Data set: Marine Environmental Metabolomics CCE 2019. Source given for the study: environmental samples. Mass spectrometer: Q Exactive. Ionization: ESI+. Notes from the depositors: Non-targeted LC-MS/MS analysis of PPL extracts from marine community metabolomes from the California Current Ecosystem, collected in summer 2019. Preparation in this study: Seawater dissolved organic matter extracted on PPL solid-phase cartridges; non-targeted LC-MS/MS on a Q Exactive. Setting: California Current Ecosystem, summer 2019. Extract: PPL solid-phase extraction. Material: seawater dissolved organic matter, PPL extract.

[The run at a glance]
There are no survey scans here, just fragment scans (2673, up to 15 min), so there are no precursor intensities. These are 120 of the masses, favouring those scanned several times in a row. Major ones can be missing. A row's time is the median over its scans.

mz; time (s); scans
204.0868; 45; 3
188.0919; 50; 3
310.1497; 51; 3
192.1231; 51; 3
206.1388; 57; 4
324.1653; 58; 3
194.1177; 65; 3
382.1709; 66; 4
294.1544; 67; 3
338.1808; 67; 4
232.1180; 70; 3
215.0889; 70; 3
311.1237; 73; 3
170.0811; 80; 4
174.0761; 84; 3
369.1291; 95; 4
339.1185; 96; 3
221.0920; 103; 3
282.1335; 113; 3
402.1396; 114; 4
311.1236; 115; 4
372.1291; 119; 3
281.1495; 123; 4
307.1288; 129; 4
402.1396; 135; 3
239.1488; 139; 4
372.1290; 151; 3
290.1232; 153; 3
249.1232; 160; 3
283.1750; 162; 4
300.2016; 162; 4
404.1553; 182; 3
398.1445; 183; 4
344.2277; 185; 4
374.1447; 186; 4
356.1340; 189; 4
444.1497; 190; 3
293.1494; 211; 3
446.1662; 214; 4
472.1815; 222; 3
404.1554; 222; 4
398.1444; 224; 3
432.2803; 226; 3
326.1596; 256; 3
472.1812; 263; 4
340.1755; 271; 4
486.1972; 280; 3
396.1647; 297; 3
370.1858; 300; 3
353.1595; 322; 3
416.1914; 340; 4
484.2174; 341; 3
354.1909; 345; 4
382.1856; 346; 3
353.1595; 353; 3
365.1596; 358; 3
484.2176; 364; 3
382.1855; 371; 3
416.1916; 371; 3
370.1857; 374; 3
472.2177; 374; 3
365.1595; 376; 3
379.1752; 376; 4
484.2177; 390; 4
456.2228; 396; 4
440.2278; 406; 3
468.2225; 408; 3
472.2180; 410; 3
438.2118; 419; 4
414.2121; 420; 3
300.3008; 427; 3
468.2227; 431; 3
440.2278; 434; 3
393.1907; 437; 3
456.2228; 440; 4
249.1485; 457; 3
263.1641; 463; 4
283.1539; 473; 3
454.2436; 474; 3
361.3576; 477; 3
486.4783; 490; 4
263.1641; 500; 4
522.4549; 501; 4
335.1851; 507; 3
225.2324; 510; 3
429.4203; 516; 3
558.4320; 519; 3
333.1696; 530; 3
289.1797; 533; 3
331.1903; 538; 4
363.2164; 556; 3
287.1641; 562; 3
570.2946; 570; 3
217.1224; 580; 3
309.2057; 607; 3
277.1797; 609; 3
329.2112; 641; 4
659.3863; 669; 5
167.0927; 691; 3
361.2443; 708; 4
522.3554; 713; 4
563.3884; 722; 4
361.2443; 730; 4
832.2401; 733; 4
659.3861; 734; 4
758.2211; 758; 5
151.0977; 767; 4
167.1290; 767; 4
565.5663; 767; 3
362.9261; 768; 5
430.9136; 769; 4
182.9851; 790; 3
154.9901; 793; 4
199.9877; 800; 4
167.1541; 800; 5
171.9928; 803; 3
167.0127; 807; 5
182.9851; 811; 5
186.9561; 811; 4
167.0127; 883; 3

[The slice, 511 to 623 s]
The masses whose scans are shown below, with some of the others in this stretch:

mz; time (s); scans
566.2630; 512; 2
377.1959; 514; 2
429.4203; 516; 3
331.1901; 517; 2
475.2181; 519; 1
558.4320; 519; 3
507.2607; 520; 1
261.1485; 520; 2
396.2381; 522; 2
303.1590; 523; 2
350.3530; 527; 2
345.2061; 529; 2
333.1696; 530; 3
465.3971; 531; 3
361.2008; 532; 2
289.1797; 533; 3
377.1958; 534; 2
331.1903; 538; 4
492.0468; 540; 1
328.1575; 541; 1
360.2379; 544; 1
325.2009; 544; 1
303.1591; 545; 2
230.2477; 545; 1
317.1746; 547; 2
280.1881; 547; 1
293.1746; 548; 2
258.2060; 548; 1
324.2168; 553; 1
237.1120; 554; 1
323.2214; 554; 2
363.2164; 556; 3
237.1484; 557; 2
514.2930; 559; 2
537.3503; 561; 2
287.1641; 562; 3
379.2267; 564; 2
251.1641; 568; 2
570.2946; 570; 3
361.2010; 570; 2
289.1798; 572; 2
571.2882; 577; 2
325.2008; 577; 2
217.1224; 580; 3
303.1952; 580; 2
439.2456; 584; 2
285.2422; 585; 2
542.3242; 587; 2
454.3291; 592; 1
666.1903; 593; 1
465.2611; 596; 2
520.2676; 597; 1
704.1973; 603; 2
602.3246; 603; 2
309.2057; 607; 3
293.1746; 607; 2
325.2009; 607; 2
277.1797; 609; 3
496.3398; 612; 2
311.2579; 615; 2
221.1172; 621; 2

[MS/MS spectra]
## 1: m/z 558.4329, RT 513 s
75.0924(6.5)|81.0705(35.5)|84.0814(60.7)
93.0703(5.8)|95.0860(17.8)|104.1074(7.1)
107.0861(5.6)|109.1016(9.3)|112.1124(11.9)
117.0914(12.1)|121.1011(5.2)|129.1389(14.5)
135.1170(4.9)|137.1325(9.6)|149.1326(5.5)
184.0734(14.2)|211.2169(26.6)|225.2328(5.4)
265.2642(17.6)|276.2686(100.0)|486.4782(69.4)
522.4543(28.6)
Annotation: Low-mass fragments fit 149.1326 C11H17+, 137.1325 C10H17+, 129.1389 C7H17N2+, 121.1011 C9H13+, 117.0914 C6H13O2+, 112.1124 C7H14N+, 109.1016 C8H13+, 107.0861 C8H11+, 104.1074 C5H14NO+, 95.0860 C7H11+, 93.0703 C7H9+, 84.0814 C5H10N+, 81.0705 C6H9+, 75.0924 C3H11N2+. Often a marker: 84.0814 (lysine or pipecolate immonium); isomers are possible.

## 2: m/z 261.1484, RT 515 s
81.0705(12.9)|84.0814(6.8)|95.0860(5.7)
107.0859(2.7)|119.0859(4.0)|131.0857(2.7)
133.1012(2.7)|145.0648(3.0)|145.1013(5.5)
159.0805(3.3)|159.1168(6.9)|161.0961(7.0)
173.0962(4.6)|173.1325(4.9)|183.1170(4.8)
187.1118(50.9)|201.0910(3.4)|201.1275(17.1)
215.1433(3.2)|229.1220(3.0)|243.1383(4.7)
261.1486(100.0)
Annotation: Level 4: C16H21O3+.
Peak formulas, by exact mass: 261.1486 precursor; 243.1383 C16H19O2+; 215.1433 C15H19O+; 201.1275 C14H17O+; 201.0910 C13H13O2+; 187.1118 C13H15O+; 183.1170 C14H15+; 173.1325 C13H17+; 173.0962 C12H13O+; 161.0961 C11H13O+; 159.1168 C12H15+; 159.0805 C11H11O+; 145.0648 C10H9O+; 131.0857 C10H11+; 119.0859 C9H11+; 107.0859 C8H11+; 95.0860 C7H11+; 81.0705 C6H9+

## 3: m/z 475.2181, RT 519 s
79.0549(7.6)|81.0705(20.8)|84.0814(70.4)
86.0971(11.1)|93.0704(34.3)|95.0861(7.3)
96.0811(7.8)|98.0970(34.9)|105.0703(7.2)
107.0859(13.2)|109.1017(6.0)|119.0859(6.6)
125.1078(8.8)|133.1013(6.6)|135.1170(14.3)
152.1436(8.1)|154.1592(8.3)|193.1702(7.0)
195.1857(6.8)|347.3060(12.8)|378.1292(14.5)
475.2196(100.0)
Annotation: Low-mass fragments fit 154.1592 C10H20N+, 152.1436 C10H18N+, 135.1170 C10H15+, 125.1078 C7H13N2+, 119.0859 C9H11+, 109.1017 C8H13+, 107.0859 C8H11+, 105.0703 C8H9+, 98.0970 C6H12N+, 96.0811 C6H10N+, 95.0861 C7H11+, 93.0704 C7H9+, 86.0971 C5H12N+, 84.0814 C5H10N+, 81.0705 C6H9+, 79.0549 C6H7+. Often a marker: 86.0971 (leucine or isoleucine immonium), 84.0814 (lysine or pipecolate immonium); isomers are possible. Tentative formulas, best first: C23H31N4O7+ 0.09.

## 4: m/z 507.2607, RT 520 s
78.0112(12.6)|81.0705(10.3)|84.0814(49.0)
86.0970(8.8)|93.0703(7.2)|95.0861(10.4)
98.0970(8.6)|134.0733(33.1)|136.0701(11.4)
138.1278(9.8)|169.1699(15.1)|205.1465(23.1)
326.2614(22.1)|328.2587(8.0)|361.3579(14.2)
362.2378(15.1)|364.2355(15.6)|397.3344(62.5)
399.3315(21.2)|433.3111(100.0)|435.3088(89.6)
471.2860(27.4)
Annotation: Precursor loses HCl to 471.2860. Low-mass fragments fit 169.1699 C10H21N2+, 138.1278 C9H16N+, 98.0970 C6H12N+, 95.0861 C7H11+, 93.0703 C7H9+, 86.0970 C5H12N+, 84.0814 C5H10N+, 81.0705 C6H9+. Often a marker: 84.0814 (lysine or pipecolate immonium); isomers are possible.

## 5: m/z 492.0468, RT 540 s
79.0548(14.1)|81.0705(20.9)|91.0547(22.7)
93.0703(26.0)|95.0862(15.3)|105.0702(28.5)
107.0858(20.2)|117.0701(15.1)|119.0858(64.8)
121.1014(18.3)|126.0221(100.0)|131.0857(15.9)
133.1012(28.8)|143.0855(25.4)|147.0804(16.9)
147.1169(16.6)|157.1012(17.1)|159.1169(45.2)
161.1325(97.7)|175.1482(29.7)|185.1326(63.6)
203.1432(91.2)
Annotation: Low-mass fragments fit 161.1325 C12H17+, 159.1169 C12H15+, 157.1012 C12H13+, 147.1169 C11H15+, 147.0804 C10H11O+, 143.0855 C11H11+, 131.0857 C10H11+, 121.1014 C9H13+, 119.0858 C9H11+, 117.0701 C9H9+, 107.0858 C8H11+, 105.0702 C8H9+, 95.0862 C7H11+, 93.0703 C7H9+, 91.0547 C7H7+, 81.0705 C6H9+, 79.0548 C6H7+. Often a marker: 91.0547 (benzyl or tropylium); isomers are possible.

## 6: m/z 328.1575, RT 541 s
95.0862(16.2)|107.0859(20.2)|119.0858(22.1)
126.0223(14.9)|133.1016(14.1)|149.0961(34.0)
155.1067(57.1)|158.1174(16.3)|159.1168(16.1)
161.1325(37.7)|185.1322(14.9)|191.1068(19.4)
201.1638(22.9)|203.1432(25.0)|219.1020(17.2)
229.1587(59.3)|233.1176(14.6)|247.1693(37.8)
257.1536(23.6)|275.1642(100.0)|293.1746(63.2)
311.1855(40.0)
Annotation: Low-mass fragments fit 161.1325 C12H17+, 159.1168 C12H15+, 155.1067 C9H15O2+, 149.0961 C10H13O+, 119.0858 C9H11+, 107.0859 C8H11+, 95.0862 C7H11+.

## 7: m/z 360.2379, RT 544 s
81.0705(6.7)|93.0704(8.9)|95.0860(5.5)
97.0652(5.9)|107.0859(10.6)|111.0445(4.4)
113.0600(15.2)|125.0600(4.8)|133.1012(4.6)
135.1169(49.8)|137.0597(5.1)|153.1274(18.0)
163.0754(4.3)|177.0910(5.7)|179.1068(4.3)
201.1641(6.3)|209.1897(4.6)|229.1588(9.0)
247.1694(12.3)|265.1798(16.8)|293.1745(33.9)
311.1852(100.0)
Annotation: C18H34NO6+; most likely C18H30O6 as [M+NH4]+. No structure assigned.
Peak formulas, by exact mass: 311.1852 C17H27O5+; 265.1798 C16H25O3+; 247.1694 C16H23O2+; 229.1588 C16H21O+; 209.1897 C14H25O+; 201.1641 C15H21+; 179.1068 C11H15O2+; 177.0910 C11H13O2+; 163.0754 C10H11O2+; 153.1274 C10H17O+; 137.0597 C8H9O2+; 135.1169 C10H15+; 125.0600 C7H9O2+; 113.0600 C6H9O2+; 111.0445 C6H7O2+; 107.0859 C8H11+; 97.0652 C6H9O+; 95.0860 C7H11+; 93.0704 C7H9+; 81.0705 C6H9+

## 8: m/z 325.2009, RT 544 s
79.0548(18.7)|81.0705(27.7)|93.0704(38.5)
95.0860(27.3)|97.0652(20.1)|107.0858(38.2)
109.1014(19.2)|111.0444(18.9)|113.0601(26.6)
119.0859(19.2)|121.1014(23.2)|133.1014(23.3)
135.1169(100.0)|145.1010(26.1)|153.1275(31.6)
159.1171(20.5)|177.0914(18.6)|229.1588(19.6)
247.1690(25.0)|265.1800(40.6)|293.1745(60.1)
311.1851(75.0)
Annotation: Elutes with scan 7, and together they fit one molecule, C18H30O6, as [M+NH4]+ there and [M+H-H2O]+ here. So this ion is probably C18H29O5+.
Peak formulas, by exact mass: 265.1800 C16H25O3+; 247.1690 C16H23O2+; 229.1588 C16H21O+; 177.0914 C11H13O2+; 159.1171 C12H15+; 153.1275 C10H17O+; 135.1169 C10H15+; 121.1014 C9H13+; 119.0859 C9H11+; 113.0601 C6H9O2+; 111.0444 C6H7O2+; 109.1014 C8H13+; 107.0858 C8H11+; 97.0652 C6H9O+; 95.0860 C7H11+; 93.0704 C7H9+; 81.0705 C6H9+; 79.0548 C6H7+

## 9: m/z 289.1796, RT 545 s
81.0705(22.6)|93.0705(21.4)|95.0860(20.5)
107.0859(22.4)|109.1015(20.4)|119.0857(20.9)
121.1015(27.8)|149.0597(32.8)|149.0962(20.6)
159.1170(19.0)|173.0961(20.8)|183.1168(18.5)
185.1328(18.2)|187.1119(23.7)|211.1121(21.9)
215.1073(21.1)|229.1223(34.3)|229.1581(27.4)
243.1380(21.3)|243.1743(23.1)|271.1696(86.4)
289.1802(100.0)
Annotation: The ion is C18H25O3+.
Peak formulas, by exact mass: 289.1802 precursor; 271.1696 C18H23O2+; 243.1743 C17H23O+; 243.1380 C16H19O2+; 229.1223 C15H17O2+; 215.1073 C14H15O2+; 211.1121 C15H15O+; 187.1119 C13H15O+; 185.1328 C14H17+; 183.1168 C14H15+; 173.0961 C12H13O+; 159.1170 C12H15+; 149.0962 C10H13O+; 149.0597 C9H9O2+; 121.1015 C9H13+; 119.0857 C9H11+; 109.1015 C8H13+; 107.0859 C8H11+; 95.0860 C7H11+; 93.0705 C7H9+; 81.0705 C6H9+

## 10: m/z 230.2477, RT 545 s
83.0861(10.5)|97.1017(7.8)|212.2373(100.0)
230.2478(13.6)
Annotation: C14H32NO+; most likely C14H31NO as [M+H]+. No structure assigned.
Peak formulas, by exact mass: 230.2478 precursor; 212.2373 C14H30N+; 97.1017 C7H13+; 83.0861 C6H11+

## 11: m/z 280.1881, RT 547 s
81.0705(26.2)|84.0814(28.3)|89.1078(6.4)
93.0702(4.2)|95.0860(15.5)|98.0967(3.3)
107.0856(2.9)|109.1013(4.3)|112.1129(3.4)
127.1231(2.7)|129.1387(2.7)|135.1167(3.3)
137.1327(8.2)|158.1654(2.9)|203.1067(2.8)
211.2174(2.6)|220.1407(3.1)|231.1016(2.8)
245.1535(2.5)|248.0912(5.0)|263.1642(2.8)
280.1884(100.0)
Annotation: The ion is C14H27NNaO3+. This ion alone may not settle the call.
Peak formulas, by exact mass: 280.1884 precursor; 137.1327 C10H17+; 135.1167 C10H15+; 112.1129 C7H14N+; 109.1013 C8H13+; 107.0856 C8H11+; 98.0967 C6H12N+; 95.0860 C7H11+; 93.0702 C7H9+; 84.0814 C5H10N+; 81.0705 C6H9+

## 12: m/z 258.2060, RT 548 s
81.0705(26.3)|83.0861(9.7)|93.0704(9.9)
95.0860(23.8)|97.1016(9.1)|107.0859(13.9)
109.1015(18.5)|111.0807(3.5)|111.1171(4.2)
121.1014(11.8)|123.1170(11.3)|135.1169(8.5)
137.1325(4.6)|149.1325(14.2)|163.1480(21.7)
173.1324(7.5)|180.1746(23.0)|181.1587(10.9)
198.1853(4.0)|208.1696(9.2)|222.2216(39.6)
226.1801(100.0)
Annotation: The ion is C14H28NO3+.
Peak formulas, by exact mass: 226.1801 C13H24NO2+; 208.1696 C13H22NO+; 198.1853 C12H24NO+; 181.1587 C12H21O+; 180.1746 C12H22N+; 173.1324 C13H17+; 163.1480 C12H19+; 149.1325 C11H17+; 137.1325 C10H17+; 135.1169 C10H15+; 123.1170 C9H15+; 121.1014 C9H13+; 111.1171 C8H15+; 109.1015 C8H13+; 107.0859 C8H11+; 97.1016 C7H13+; 95.0860 C7H11+; 93.0704 C7H9+; 83.0861 C6H11+; 81.0705 C6H9+

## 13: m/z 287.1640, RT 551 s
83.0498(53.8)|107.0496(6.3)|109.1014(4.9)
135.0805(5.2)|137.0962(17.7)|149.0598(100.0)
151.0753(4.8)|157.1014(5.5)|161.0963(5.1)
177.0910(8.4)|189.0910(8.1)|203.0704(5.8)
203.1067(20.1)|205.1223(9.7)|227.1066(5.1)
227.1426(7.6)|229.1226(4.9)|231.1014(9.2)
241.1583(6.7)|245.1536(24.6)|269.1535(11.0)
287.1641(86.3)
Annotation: The ion is C18H23O3+.
Peak formulas, by exact mass: 287.1641 precursor; 269.1535 C18H21O2+; 245.1536 C16H21O2+; 231.1014 C14H15O3+; 229.1226 C15H17O2+; 227.1066 C15H15O2+; 205.1223 C13H17O2+; 203.1067 C13H15O2+; 203.0704 C12H11O3+; 189.0910 C12H13O2+; 177.0910 C11H13O2+; 161.0963 C11H13O+; 157.1014 C12H13+; 151.0753 C9H11O2+; 149.0598 C9H9O2+; 137.0962 C9H13O+; 135.0805 C9H11O+; 109.1014 C8H13+; 107.0496 C7H7O+; 83.0498 C5H7O+

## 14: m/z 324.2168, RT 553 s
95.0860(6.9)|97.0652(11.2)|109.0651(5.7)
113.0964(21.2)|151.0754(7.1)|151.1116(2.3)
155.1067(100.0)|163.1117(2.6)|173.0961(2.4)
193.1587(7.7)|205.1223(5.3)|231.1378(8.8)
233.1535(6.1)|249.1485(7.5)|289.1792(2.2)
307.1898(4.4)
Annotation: The ion is C18H30NO4+.
Peak formulas, by exact mass: 249.1485 C15H21O3+; 233.1535 C15H21O2+; 231.1378 C15H19O2+; 205.1223 C13H17O2+; 193.1587 C13H21O+; 155.1067 C9H15O2+; 151.0754 C9H11O2+; 113.0964 C7H13O+; 109.0651 C7H9O+; 97.0652 C6H9O+; 95.0860 C7H11+

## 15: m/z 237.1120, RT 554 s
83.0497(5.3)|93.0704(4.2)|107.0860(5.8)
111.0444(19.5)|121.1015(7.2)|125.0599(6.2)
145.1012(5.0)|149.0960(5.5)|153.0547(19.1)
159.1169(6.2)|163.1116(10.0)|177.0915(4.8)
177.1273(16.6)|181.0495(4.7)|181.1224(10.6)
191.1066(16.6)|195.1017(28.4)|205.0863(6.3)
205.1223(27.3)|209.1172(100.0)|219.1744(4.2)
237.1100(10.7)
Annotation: The ion is C13H17O4+.
Peak formulas, by exact mass: 237.1100 precursor; 209.1172 C12H17O3+; 205.0863 C12H13O3+; 195.1017 C11H15O3+; 191.1066 C12H15O2+; 181.1224 C11H17O2+; 181.0495 C9H9O4+; 177.0915 C11H13O2+; 163.1116 C11H15O+; 159.1169 C12H15+; 153.0547 C8H9O3+; 149.0960 C10H13O+; 125.0599 C7H9O2+; 121.1015 C9H13+; 111.0444 C6H7O2+; 107.0860 C8H11+; 93.0704 C7H9+; 83.0497 C5H7O+

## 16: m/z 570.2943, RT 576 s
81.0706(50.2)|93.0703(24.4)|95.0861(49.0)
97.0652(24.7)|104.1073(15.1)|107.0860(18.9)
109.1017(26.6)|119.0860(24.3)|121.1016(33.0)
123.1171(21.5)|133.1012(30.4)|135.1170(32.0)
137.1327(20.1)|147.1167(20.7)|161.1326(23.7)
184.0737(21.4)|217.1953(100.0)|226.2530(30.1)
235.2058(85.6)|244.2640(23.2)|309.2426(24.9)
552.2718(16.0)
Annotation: The ion is C25H48NO11S+.
Peak formulas, by exact mass: 309.2426 C19H33O3+; 244.2640 C15H34NO+; 235.2058 C16H27O+; 226.2530 C15H32N+; 217.1953 C16H25+; 161.1326 C12H17+; 147.1167 C11H15+; 137.1327 C10H17+; 135.1170 C10H15+; 123.1171 C9H15+; 121.1016 C9H13+; 119.0860 C9H11+; 109.1017 C8H13+; 107.0860 C8H11+; 97.0652 C6H9O+; 95.0861 C7H11+; 93.0703 C7H9+; 81.0706 C6H9+

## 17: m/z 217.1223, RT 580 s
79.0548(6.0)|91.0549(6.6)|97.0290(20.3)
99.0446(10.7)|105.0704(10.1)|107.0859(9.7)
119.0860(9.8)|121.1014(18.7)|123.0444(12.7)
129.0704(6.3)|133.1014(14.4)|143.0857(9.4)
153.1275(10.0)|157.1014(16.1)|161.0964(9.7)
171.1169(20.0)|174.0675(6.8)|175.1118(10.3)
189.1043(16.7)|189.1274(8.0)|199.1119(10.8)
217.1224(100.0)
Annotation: The ion is C14H17O2+. This scan alone may not settle the call.
Peak formulas, by exact mass: 217.1224 precursor; 199.1119 C14H15O+; 189.1274 C13H17O+; 175.1118 C12H15O+; 174.0675 C11H10O2+•; 171.1169 C13H15+; 161.0964 C11H13O+; 157.1014 C12H13+; 143.0857 C11H11+; 129.0704 C10H9+; 123.0444 C7H7O2+; 121.1014 C9H13+; 119.0860 C9H11+; 107.0859 C8H11+; 105.0704 C8H9+; 99.0446 C5H7O2+; 97.0290 C5H5O2+; 91.0549 C7H7+; 79.0548 C6H7+

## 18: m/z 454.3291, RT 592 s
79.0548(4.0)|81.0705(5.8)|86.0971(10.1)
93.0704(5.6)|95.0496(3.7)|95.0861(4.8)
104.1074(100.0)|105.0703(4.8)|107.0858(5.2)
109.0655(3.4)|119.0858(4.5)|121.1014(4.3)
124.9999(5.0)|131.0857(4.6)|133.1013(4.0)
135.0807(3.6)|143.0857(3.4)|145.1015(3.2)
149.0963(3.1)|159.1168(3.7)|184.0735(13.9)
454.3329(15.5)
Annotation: The ion is C22H49NO6P+.
Peak formulas, by exact mass: 454.3329 precursor; 184.0735 C5H15NO4P+; 131.0857 C10H11+; 124.9999 C2H6O4P+; 121.1014 C9H13+; 119.0858 C9H11+; 107.0858 C8H11+; 105.0703 C8H9+; 104.1074 C5H14NO+; 95.0861 C7H11+; 93.0704 C7H9+; 86.0971 C5H12N+; 81.0705 C6H9+

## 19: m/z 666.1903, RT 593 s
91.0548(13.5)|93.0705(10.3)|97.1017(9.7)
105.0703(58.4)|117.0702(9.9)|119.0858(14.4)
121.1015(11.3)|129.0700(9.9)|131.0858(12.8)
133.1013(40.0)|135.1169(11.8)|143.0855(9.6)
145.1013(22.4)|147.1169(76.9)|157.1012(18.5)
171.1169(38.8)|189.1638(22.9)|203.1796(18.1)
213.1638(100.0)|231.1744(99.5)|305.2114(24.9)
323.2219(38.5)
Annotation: C23H40NO19S+ fits the precursor's mass; [M+H]+ of C23H39NO19S. Structure not assigned.
Peak formulas, by exact mass: 323.2219 C19H31O4+; 305.2114 C19H29O3+; 231.1744 C16H23O+; 213.1638 C16H21+; 203.1796 C15H23+; 189.1638 C14H21+; 171.1169 C13H15+; 157.1012 C12H13+; 147.1169 C11H15+; 143.0855 C11H11+; 135.1169 C10H15+; 131.0858 C10H11+; 129.0700 C10H9+; 121.1015 C9H13+; 119.0858 C9H11+; 117.0702 C9H9+; 105.0703 C8H9+; 97.1017 C7H13+; 93.0705 C7H9+; 91.0548 C7H7+

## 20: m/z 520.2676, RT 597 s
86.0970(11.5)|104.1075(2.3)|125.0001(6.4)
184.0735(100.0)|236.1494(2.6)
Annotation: Low-mass fragments fit 86.0970 C5H12N+. Tentative formulas, best first: C24H43NO9P+ 0.40.

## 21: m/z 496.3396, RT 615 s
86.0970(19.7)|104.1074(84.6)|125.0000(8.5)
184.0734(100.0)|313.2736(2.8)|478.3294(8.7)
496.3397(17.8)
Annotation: [M+H]+ of LPC 16:0, C24H50NO7P (rule-based lipid annotation).
Peak formulas, by exact mass: 496.3397 precursor; 478.3294 C24H49NO6P+; 184.0734 C5H15NO4P+; 125.0000 C2H6O4P+; 104.1074 C5H14NO+; 86.0970 C5H12N+

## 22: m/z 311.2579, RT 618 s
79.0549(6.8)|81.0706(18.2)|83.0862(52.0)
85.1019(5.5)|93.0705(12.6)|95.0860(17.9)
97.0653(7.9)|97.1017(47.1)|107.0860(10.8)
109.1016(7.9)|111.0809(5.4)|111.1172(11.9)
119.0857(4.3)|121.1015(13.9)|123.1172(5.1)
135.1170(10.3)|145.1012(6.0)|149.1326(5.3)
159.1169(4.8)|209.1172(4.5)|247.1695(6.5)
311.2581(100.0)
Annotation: The ion is C19H35O3+.
Peak formulas, by exact mass: 311.2581 precursor; 159.1169 C12H15+; 149.1326 C11H17+; 135.1170 C10H15+; 123.1172 C9H15+; 121.1015 C9H13+; 119.0857 C9H11+; 111.1172 C8H15+; 111.0809 C7H11O+; 109.1016 C8H13+; 107.0860 C8H11+; 97.1017 C7H13+; 97.0653 C6H9O+; 95.0860 C7H11+; 93.0705 C7H9+; 85.1019 C6H13+; 83.0862 C6H11+; 81.0706 C6H9+; 79.0549 C6H7+

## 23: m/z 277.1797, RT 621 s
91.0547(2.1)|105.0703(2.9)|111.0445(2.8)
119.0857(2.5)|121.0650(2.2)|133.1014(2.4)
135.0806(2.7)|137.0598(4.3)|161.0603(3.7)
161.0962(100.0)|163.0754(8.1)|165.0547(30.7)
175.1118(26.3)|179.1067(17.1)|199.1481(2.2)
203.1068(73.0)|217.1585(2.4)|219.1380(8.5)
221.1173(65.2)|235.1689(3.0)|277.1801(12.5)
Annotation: The ion is C17H25O3+.
Peak formulas, by exact mass: 277.1801 precursor; 221.1173 C13H17O3+; 219.1380 C14H19O2+; 203.1068 C13H15O2+; 179.1067 C11H15O2+; 175.1118 C12H15O+; 165.0547 C9H9O3+; 163.0754 C10H11O2+; 161.0962 C11H13O+; 137.0598 C8H9O2+

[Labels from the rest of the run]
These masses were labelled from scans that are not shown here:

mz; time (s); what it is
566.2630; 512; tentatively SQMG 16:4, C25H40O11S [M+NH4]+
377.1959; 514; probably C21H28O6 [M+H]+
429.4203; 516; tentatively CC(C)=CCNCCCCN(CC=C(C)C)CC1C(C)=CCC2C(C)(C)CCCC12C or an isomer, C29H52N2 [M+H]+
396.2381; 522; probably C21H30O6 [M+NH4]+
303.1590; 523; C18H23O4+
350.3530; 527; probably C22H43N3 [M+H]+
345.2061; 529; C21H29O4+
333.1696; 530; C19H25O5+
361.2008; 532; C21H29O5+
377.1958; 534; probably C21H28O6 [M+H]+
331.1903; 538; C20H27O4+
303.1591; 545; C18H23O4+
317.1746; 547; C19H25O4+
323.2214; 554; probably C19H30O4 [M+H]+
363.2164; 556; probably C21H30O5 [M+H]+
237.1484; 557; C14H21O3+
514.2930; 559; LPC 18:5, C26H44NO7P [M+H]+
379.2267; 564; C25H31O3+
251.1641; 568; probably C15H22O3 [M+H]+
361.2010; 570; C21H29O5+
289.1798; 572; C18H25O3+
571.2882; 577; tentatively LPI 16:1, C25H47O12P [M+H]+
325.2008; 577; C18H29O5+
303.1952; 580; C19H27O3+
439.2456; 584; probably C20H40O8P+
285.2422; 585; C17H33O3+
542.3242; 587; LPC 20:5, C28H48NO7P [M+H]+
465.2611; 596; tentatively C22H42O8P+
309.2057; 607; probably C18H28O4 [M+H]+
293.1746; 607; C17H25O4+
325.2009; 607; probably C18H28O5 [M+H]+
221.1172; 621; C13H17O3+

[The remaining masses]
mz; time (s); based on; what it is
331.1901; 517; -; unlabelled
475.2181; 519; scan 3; unlabelled
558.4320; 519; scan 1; unlabelled
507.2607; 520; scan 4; unlabelled
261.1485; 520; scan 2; C16H21O3+
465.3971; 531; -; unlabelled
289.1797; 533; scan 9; C18H25O3+
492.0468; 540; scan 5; unlabelled
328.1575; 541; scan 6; unlabelled
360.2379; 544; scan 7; probably C18H30O6 [M+NH4]+
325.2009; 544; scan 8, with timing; probably [M+H-H2O]+ of the molecule that gives 360.2379 (C18H30O6)
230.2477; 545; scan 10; probably C14H31NO [M+H]+
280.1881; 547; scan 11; probably C14H27NNaO3+
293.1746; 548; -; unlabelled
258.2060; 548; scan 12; C14H28NO3+
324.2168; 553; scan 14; C18H30NO4+
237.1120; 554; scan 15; C13H17O4+
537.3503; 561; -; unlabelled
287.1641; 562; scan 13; C18H23O3+
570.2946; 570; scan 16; C25H48NO11S+
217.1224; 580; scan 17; probably C14H17O2+
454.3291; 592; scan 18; C22H49NO6P+
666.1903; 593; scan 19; probably C23H39NO19S [M+H]+
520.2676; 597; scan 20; unlabelled
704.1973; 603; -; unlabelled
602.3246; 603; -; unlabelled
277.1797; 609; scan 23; C17H25O3+
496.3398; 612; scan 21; LPC 16:0, C24H50NO7P [M+H]+
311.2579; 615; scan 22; C19H35O3+

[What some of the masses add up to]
- At 544 s, 2 masses probably come from one molecule, C18H30O6: 360.2379 [M+NH4]+ and 325.2009 [M+H-H2O]+.